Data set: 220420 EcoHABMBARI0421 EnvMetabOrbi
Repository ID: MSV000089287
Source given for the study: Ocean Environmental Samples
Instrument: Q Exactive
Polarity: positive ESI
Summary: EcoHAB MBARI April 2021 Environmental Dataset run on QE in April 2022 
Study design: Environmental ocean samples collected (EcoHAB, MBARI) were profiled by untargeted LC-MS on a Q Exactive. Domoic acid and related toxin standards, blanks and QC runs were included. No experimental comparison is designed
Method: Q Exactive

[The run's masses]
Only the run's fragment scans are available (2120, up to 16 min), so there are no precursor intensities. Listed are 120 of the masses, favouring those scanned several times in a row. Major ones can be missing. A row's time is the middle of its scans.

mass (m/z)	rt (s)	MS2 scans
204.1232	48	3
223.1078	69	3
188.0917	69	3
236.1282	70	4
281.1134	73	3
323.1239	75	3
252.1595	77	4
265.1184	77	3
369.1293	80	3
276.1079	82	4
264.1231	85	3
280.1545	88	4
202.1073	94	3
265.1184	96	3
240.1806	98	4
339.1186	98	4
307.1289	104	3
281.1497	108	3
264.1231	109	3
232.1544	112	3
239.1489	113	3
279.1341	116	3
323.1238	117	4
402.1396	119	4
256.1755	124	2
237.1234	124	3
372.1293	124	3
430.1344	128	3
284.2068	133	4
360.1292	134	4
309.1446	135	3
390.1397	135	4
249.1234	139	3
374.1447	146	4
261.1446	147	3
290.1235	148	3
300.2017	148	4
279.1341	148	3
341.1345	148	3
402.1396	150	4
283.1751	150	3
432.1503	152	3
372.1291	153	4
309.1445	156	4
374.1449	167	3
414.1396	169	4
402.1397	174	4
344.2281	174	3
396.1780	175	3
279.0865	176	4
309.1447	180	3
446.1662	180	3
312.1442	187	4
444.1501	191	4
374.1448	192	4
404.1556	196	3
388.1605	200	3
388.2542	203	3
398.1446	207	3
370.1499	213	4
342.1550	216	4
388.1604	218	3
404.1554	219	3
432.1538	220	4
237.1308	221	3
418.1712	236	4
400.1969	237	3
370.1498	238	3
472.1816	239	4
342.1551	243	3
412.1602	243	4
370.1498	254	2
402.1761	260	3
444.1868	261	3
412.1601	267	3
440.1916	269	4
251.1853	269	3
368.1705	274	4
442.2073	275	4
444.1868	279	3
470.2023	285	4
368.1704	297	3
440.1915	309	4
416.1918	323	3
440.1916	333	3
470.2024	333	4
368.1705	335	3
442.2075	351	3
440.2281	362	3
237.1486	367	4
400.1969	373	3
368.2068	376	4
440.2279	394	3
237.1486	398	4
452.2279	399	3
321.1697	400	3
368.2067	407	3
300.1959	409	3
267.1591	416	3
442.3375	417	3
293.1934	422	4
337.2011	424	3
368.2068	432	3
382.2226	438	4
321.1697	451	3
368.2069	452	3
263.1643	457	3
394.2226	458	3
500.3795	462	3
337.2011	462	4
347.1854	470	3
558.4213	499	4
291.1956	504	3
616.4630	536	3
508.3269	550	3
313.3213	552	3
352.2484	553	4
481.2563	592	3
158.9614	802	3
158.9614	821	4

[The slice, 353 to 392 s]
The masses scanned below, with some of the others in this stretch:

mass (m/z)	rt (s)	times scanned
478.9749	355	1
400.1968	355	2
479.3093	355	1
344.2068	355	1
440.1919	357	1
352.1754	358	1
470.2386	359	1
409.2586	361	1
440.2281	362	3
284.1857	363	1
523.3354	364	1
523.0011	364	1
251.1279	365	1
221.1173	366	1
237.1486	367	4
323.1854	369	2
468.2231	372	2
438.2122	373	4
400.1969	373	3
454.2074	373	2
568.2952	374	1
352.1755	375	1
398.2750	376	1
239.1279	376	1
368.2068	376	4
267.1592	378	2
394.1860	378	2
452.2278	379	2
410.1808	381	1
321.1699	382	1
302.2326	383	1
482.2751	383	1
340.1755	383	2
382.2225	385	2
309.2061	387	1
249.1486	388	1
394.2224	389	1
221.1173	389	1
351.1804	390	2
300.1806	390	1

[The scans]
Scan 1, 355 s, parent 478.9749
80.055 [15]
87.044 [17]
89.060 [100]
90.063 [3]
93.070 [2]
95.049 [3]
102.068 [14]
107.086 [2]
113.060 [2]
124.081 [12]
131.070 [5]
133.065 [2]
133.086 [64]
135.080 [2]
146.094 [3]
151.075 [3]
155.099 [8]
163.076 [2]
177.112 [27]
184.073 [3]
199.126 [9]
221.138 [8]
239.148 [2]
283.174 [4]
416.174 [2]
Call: By mass alone: 133.086 C6H13O3+, 89.060 C4H9O2+, 87.044 C4H7O2+. Formula: undetermined. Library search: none.

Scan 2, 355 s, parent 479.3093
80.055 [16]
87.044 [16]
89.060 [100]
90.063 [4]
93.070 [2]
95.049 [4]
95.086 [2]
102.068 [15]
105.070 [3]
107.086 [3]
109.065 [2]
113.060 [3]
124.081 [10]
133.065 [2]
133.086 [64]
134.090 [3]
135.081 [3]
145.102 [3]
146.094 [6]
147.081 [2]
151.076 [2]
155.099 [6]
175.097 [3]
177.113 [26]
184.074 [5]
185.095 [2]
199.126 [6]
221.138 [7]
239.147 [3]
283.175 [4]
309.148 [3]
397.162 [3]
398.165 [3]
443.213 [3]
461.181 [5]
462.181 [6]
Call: By mass alone: 133.086 C6H13O3+, 89.060 C4H9O2+, 87.044 C4H7O2+. Formula: undetermined. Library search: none.

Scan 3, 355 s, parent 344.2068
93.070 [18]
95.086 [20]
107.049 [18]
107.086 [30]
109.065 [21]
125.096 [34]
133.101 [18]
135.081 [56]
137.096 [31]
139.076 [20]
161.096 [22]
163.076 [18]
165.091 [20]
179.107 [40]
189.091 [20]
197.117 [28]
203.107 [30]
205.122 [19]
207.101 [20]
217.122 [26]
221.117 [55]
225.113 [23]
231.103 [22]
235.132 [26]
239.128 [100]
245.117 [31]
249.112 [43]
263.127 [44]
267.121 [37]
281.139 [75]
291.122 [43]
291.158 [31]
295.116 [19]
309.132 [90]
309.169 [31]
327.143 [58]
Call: Ion C17H30NO6+, likely [M+NH4]+ of C17H26O6; structure open.
Annotated peaks: 281.139 C15H21O5+ | 249.112 C14H17O4+ | 245.117 C15H17O3+ | 239.128 C13H19O4+ | 235.132 C14H19O3+ | 231.103 C14H15O3+ | 225.113 C12H17O4+ | 217.122 C14H17O2+ | 197.117 C11H17O3+ | 189.091 C12H13O2+ | 179.107 C11H15O2+ | 165.091 C10H13O2+ | 163.076 C10H11O2+ | 161.096 C11H13O+ | 139.076 C8H11O2+ | 137.096 C9H13O+ | 135.081 C9H11O+ | 133.101 C10H13+ | 125.096 C8H13O+ | 109.065 C7H9O+ | 107.086 C8H11+ | 107.049 C7H7O+ | 95.086 C7H11+ | 93.070 C7H9+

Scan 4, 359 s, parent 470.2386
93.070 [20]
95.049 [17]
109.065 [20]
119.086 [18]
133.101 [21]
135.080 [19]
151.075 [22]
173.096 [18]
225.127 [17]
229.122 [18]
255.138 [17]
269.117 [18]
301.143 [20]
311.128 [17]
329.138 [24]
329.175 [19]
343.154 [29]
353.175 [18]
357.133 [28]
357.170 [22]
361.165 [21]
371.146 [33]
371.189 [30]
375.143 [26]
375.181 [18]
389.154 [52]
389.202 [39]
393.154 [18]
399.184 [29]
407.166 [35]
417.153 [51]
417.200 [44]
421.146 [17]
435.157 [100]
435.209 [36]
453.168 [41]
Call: The ion is C23H36NO9+.

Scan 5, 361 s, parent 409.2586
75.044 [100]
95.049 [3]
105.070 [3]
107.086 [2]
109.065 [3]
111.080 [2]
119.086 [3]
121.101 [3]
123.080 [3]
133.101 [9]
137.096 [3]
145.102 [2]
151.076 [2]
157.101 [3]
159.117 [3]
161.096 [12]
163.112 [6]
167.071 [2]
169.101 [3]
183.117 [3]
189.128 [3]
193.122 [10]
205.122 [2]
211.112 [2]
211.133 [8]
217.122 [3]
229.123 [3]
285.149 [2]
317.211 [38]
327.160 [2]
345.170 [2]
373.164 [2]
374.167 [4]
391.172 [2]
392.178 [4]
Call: Tentative composition C23H37O6+.
Annotated peaks: 317.211 C20H29O3+ (loss of C3H8O3) | 211.133 C12H19O3+ | 193.122 C12H17O2+ | 163.112 C11H15O+ | 161.096 C11H13O+ | 133.101 C10H13+ | 75.044 C3H7O2+

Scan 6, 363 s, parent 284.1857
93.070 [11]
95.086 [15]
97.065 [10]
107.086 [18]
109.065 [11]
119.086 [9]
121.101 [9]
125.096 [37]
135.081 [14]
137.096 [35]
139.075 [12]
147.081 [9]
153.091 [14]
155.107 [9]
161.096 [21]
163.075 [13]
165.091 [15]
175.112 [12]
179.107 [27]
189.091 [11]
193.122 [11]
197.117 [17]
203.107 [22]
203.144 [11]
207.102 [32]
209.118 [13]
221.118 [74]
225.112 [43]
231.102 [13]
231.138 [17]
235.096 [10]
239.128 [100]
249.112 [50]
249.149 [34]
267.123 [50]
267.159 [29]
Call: Ion C15H26NO4+, likely [M+NH4]+ of C15H22O4; structure open.
Annotated peaks: 267.159 C15H23O4+ (loss of NH3) | 249.149 C15H21O3+ (loss of H2O + NH3) | 239.128 C13H19O4+ (loss of C2H7N) | 231.138 C15H19O2+ (loss of 2 H2O + NH3) | 225.112 C12H17O4+ (loss of C3H9N) | 221.118 C13H17O3+ | 209.118 C12H17O3+ (loss of C3H9NO) | 207.102 C12H15O3+ | 203.144 C14H19O+ | 203.107 C13H15O2+ | 197.117 C11H17O3+ (loss of C4H9NO) | 193.122 C12H17O2+ (loss of C3H9NO2) | 189.091 C12H13O2+ | 179.107 C11H15O2+ | 175.112 C12H15O+ | 165.091 C10H13O2+ | 155.107 C9H15O2+ | 153.091 C9H13O2+ | 147.081 C10H11O+ | 139.075 C8H11O2+ | 137.096 C9H13O+ | 135.081 C9H11O+ | 125.096 C8H13O+ | 121.101 C9H13+ | 119.086 C9H11+ | 109.065 C7H9O+ | 107.086 C8H11+ | 97.065 C6H9O+ | 95.086 C7H11+ | 93.070 C7H9+

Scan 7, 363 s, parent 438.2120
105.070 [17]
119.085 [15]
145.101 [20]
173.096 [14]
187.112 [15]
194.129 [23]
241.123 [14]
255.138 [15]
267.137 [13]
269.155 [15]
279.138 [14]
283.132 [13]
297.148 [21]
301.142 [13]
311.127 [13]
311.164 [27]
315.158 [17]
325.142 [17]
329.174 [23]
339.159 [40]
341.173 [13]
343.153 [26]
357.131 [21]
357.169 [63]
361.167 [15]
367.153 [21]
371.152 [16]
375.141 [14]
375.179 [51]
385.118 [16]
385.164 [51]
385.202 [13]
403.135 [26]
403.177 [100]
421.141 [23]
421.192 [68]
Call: Ion C22H32NO8+, likely [M+NH4]+ of C22H28O8; structure open.

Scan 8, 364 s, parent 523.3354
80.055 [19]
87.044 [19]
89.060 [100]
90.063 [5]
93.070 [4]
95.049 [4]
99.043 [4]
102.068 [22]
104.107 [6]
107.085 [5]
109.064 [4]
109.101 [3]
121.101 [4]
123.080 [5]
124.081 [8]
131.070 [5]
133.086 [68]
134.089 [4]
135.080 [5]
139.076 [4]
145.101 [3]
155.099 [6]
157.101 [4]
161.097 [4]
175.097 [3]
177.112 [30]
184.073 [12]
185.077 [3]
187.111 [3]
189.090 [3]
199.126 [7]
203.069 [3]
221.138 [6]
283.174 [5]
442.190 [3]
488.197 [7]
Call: By mass alone: 133.086 C6H13O3+, 104.107 C5H14NO+, 89.060 C4H9O2+, 87.044 C4H7O2+. Formula candidates: C26H48N2NaO7+ 0.13. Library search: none.

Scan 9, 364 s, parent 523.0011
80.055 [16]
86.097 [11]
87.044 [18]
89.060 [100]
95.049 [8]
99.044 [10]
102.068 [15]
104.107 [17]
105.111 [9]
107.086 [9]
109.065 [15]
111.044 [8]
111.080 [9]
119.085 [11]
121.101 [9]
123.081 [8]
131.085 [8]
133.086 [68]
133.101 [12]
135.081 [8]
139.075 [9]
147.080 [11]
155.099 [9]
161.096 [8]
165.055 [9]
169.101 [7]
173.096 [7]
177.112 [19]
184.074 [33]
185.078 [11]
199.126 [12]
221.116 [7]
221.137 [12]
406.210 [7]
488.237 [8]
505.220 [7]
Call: By mass alone: 169.101 C13H13+, 135.081 C9H11O+, 133.101 C10H13+, 133.086 C6H13O3+, 123.081 C8H11O+, 121.101 C9H13+, 119.085 C9H11+, 111.080 C7H11O+, 111.044 C6H7O2+, 109.065 C7H9O+, 107.086 C8H11+, 104.107 C5H14NO+, 99.044 C5H7O2+, 95.049 C6H7O+, 89.060 C4H9O2+, 87.044 C4H7O2+, 86.097 C5H12N+. Formula: undetermined. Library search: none.

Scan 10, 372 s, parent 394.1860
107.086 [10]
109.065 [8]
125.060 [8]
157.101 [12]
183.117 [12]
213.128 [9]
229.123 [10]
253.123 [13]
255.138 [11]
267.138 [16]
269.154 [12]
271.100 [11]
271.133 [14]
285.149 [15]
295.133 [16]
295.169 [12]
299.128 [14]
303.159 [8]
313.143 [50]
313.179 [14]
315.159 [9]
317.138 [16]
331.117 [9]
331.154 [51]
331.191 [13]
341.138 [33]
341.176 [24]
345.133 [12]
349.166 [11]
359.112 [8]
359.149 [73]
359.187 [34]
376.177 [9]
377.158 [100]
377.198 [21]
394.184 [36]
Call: Ion C20H28NO7+, likely [M+NH4]+ of C20H24O7; structure open.
Annotated peaks: 394.184 C20H28NO7+ (precursor) | 376.177 C20H26NO6+ (loss of H2O) | 359.149 C20H23O6+ (loss of H2O + NH3) | 349.166 C19H25O6+ (loss of CH3NO) | 345.133 C19H21O6+ | 341.138 C20H21O5+ (loss of 2 H2O + NH3) | 331.154 C19H23O5+ (loss of CH5NO2) | 331.117 C18H19O6+ | 317.138 C18H21O5+ (loss of C2H7NO2) | 315.159 C19H23O4+ (loss of CH5NO3) | 313.143 C19H21O4+ | 303.159 C18H23O4+ (loss of C2H5NO3) | 299.128 C18H19O4+ | 295.133 C19H19O3+ | 285.149 C18H21O3+ | 271.133 C17H19O3+ | 269.154 C18H21O2+ | 267.138 C18H19O2+ | 255.138 C17H19O2+ | 253.123 C17H17O2+ | 229.123 C15H17O2+ | 213.128 C15H17O+ | 183.117 C14H15+ | 157.101 C12H13+ | 125.060 C7H9O2+ | 109.065 C7H9O+ | 107.086 C8H11+

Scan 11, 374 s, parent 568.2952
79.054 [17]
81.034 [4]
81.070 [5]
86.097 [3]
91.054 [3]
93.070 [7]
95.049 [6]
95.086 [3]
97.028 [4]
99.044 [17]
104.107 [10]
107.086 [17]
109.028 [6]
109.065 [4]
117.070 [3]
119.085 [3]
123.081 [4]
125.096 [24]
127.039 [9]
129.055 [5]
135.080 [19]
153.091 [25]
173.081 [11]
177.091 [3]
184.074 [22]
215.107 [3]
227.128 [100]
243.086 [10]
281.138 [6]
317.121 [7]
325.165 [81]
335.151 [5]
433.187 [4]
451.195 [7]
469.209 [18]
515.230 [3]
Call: Tentative composition C29H46NO8S+. The call may need more than this one scan.
Annotated peaks: 451.195 C27H31O4S+ | 433.187 C23H29O8+ | 325.165 C17H25O6+ | 317.121 C18H21O3S+ | 281.138 C15H21O5+ | 243.086 C11H15O6+ | 227.128 C12H19O4+ | 173.081 C8H13O4+ | 153.091 C9H13O2+ | 135.080 C9H11O+ | 129.055 C6H9O3+ | 127.039 C6H7O3+ | 125.096 C8H13O+ | 123.081 C8H11O+ | 109.065 C7H9O+ | 109.028 C6H5O2+ | 107.086 C8H11+ | 104.107 C5H14NO+ | 99.044 C5H7O2+ | 95.049 C6H7O+ | 93.070 C7H9+ | 81.070 C6H9+ | 81.034 C5H5O+ | 79.054 C6H7+

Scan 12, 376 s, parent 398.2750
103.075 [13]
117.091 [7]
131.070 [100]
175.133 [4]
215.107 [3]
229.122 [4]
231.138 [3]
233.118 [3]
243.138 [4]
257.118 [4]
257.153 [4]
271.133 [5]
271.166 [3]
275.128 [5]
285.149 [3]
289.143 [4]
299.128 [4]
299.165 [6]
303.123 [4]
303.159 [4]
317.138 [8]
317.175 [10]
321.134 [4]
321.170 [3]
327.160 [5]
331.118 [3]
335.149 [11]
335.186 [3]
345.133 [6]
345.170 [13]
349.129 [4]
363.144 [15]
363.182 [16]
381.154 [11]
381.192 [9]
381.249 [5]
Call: Ion C18H40NO8+, likely [M+NH4]+ of C18H36O8; structure open.
Annotated peaks: 381.249 C18H37O8+ (loss of NH3) | 131.070 C6H11O3+ | 117.091 C6H13O2+ | 103.075 C5H11O2+
Candidates for C18H36O8 [M+NH4]+, with the chance of each: CC(O)COC(C)COC(C)COC(C)COC(C)COC(C)C(=O)O (in silico): 0.13 | CC(O)COC(C)COC(C)COC(C)C(=O)OC(C)COC(C)CO: 0.04 | none of these: 0.83

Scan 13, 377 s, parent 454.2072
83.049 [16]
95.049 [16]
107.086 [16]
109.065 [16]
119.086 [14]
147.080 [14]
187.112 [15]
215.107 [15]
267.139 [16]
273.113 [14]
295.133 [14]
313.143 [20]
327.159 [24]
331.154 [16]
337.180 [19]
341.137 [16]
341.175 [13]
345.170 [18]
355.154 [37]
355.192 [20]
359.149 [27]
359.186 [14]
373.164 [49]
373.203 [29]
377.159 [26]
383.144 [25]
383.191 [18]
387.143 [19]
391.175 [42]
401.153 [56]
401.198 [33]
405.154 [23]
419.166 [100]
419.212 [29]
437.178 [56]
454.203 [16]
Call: Ion C22H32NO9+, likely [M+NH4]+ of C22H28O9; structure open.
Annotated peaks: 454.203 C22H32NO9+ (precursor) | 405.154 C21H25O8+ | 391.175 C21H27O7+ (loss of CH5NO2) | 377.159 C20H25O7+ (loss of C2H7NO2) | 373.164 C21H25O6+ | 359.186 C21H27O5+ (loss of CH5NO4) | 359.149 C20H23O6+ | 355.154 C21H23O5+ | 345.170 C20H25O5+ | 341.175 C21H25O4+ | 331.154 C19H23O5+ | 327.159 C20H23O4+ | 313.143 C19H21O4+ | 295.133 C19H19O3+ | 273.113 C16H17O4+ | 215.107 C14H15O2+ | 187.112 C13H15O+ | 147.080 C10H11O+ | 119.086 C9H11+ | 109.065 C7H9O+ | 107.086 C8H11+ | 95.049 C6H7O+ | 83.049 C5H7O+

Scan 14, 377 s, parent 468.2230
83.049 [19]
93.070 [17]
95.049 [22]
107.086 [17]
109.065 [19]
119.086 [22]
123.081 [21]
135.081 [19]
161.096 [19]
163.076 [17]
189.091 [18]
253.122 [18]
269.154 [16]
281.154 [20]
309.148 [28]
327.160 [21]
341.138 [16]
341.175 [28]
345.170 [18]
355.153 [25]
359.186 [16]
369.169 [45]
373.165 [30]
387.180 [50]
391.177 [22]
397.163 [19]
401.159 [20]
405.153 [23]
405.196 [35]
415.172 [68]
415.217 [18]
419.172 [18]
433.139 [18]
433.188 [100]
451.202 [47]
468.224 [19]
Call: Ion C23H34NO9+, likely [M+NH4]+ of C23H30O9; structure open.
Annotated peaks: 468.224 C23H34NO9+ (precursor) | 401.159 C22H25O7+ | 387.180 C22H27O6+ | 373.165 C21H25O6+ | 369.169 C22H25O5+ | 359.186 C21H27O5+ | 355.153 C21H23O5+ | 345.170 C20H25O5+ | 341.175 C21H25O4+ | 341.138 C20H21O5+ | 327.160 C20H23O4+ | 309.148 C20H21O3+ | 269.154 C18H21O2+ | 253.122 C17H17O2+ | 189.091 C12H13O2+ | 163.076 C10H11O2+ | 161.096 C11H13O+ | 135.081 C9H11O+ | 123.081 C8H11O+ | 119.086 C9H11+ | 109.065 C7H9O+ | 107.086 C8H11+ | 95.049 C6H7O+ | 93.070 C7H9+ | 83.049 C5H7O+

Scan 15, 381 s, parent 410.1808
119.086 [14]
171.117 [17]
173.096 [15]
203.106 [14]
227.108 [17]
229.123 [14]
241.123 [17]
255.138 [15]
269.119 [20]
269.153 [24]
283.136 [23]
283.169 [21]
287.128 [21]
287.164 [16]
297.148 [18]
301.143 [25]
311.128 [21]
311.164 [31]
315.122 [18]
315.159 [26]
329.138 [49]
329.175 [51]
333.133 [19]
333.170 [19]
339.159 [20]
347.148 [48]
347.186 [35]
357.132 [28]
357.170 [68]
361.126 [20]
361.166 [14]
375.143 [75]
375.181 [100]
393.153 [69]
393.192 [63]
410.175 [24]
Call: Ion C20H28NO8+, likely [M+NH4]+ of C20H24O8; structure open.
Annotated peaks: 357.132 C20H21O6+ (loss of 2 H2O + NH3) | 347.148 C19H23O6+ (loss of CH5NO2) | 333.170 C19H25O5+ (loss of CH3NO3) | 333.133 C18H21O6+ (loss of C2H7NO2) | 329.138 C19H21O5+ | 315.159 C19H23O4+ (loss of CH5NO4) | 315.122 C18H19O5+ | 311.128 C19H19O4+ | 301.143 C18H21O4+ | 297.148 C19H21O3+ | 287.164 C18H23O3+ | 287.128 C17H19O4+ | 283.169 C19H23O2+ | 269.153 C18H21O2+ | 255.138 C17H19O2+ | 241.123 C16H17O2+ | 229.123 C15H17O2+ | 227.108 C15H15O2+ | 203.106 C13H15O2+ | 173.096 C12H13O+ | 171.117 C13H15+ | 119.086 C9H11+

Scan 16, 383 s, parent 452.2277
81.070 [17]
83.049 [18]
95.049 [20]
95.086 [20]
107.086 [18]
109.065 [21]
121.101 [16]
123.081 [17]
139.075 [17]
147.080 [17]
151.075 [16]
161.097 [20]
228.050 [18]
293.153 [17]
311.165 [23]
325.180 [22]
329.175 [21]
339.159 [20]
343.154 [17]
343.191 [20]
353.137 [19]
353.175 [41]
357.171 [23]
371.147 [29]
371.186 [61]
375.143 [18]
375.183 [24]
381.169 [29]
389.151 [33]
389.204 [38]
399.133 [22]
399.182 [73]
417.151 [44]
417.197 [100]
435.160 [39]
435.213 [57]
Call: The ion is C23H34NO8+.
Annotated peaks: 399.182 C23H27O6+ (loss of 2 H2O + NH3) | 389.204 C18H31NO8+• | 381.169 C23H25O5+ | 375.143 C20H23O7+ | 371.186 C22H27O5+ | 357.171 C21H25O5+ | 353.175 C22H25O4+ | 343.191 C21H27O4+ | 343.154 C20H23O5+ | 339.159 C21H23O4+ | 329.175 C20H25O4+ | 325.180 C21H25O3+ | 311.165 C20H23O3+ | 293.153 C20H21O2+ | 228.050 C9H10NO6+ | 161.097 C11H13O+ | 151.075 C9H11O2+ | 147.080 C10H11O+ | 139.075 C8H11O2+ | 123.081 C8H11O+ | 121.101 C9H13+ | 109.065 C7H9O+ | 107.086 C8H11+ | 95.086 C7H11+ | 95.049 C6H7O+ | 83.049 C5H7O+ | 81.070 C6H9+

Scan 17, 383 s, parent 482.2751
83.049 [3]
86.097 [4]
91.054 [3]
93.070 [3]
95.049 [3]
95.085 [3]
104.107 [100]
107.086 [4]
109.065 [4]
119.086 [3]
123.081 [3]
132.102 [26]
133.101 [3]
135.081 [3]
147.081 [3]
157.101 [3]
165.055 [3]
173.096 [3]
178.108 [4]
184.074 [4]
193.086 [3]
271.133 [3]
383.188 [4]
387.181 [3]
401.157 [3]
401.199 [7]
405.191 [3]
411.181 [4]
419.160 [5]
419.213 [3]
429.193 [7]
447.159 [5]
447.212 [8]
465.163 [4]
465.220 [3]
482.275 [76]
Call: Tentative composition C25H40NO8+. This scan alone may not settle the call.
Annotated peaks: 482.275 C25H40NO8+ (precursor) | 178.108 C7H16NO4+ | 132.102 C6H14NO2+ | 104.107 C5H14NO+ | 86.097 C5H12N+

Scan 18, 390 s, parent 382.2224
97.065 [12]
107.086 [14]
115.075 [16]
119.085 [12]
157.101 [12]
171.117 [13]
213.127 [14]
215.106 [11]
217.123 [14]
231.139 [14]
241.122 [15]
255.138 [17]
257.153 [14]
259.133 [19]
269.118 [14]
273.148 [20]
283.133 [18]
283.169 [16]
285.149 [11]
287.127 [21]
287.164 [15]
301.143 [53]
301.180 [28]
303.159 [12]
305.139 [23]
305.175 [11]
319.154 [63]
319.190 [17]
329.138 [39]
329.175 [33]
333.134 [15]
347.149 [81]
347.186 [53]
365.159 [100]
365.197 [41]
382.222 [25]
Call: Ion C20H32NO6+, likely [M+NH4]+ of C20H28O6; structure open.
Annotated peaks: 382.222 C20H32NO6+ (precursor) | 365.197 C20H29O6+ (loss of NH3) | 347.186 C20H27O5+ (loss of H2O + NH3) | 329.175 C20H25O4+ (loss of 2 H2O + NH3) | 319.190 C19H27O4+ (loss of CH5NO2) | 319.154 C18H23O5+ | 305.175 C18H25O4+ (loss of C2H7NO2) | 305.139 C17H21O5+ | 303.159 C18H23O4+ | 301.180 C19H25O3+ | 301.143 C18H21O4+ | 287.164 C18H23O3+ | 287.127 C17H19O4+ | 285.149 C18H21O3+ | 283.169 C19H23O2+ | 283.133 C18H19O3+ | 273.148 C17H21O3+ | 269.118 C17H17O3+ | 257.153 C17H21O2+ | 255.138 C17H19O2+ | 231.139 C15H19O2+ | 217.123 C14H17O2+ | 171.117 C13H15+ | 157.101 C12H13+ | 119.085 C9H11+ | 115.075 C6H11O2+ | 107.086 C8H11+ | 97.065 C6H9O+

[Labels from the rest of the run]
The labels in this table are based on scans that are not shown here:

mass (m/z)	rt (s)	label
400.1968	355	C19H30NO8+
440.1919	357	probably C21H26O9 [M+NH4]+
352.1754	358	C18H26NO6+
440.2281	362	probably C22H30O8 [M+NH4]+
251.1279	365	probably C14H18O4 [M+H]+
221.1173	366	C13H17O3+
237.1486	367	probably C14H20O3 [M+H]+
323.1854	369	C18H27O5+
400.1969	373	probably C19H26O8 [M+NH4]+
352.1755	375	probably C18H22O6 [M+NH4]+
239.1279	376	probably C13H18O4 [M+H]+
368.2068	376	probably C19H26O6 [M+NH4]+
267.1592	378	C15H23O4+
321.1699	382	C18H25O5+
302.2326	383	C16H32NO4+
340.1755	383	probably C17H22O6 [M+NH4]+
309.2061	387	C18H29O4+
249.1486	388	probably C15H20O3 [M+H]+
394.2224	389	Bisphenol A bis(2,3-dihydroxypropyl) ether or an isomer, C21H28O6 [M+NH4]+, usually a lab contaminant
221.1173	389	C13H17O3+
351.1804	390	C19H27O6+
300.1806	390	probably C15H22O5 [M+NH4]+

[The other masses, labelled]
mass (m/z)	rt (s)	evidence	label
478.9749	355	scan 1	unassigned
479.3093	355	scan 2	unassigned
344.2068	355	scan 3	probably C17H26O6 [M+NH4]+
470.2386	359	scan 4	probably C23H36NO9+
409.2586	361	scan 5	tentatively C23H37O6+
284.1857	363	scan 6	probably C15H22O4 [M+NH4]+
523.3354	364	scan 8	unassigned
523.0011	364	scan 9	unassigned
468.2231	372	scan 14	probably C23H30O9 [M+NH4]+
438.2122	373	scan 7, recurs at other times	probably C22H28O8 [M+NH4]+ (perhaps background, or a peak's tail)
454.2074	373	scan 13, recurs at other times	probably C22H28O9 [M+NH4]+ (perhaps background, or a peak's tail)
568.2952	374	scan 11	tentatively C29H46NO8S+
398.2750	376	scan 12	probably C18H36O8 [M+NH4]+
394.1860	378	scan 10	probably C20H24O7 [M+NH4]+
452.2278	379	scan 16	C23H34NO8+
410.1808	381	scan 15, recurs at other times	probably C20H24O8 [M+NH4]+ (perhaps background, or a peak's tail)
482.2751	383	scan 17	tentatively C25H40NO8+
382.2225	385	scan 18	probably C20H28O6 [M+NH4]+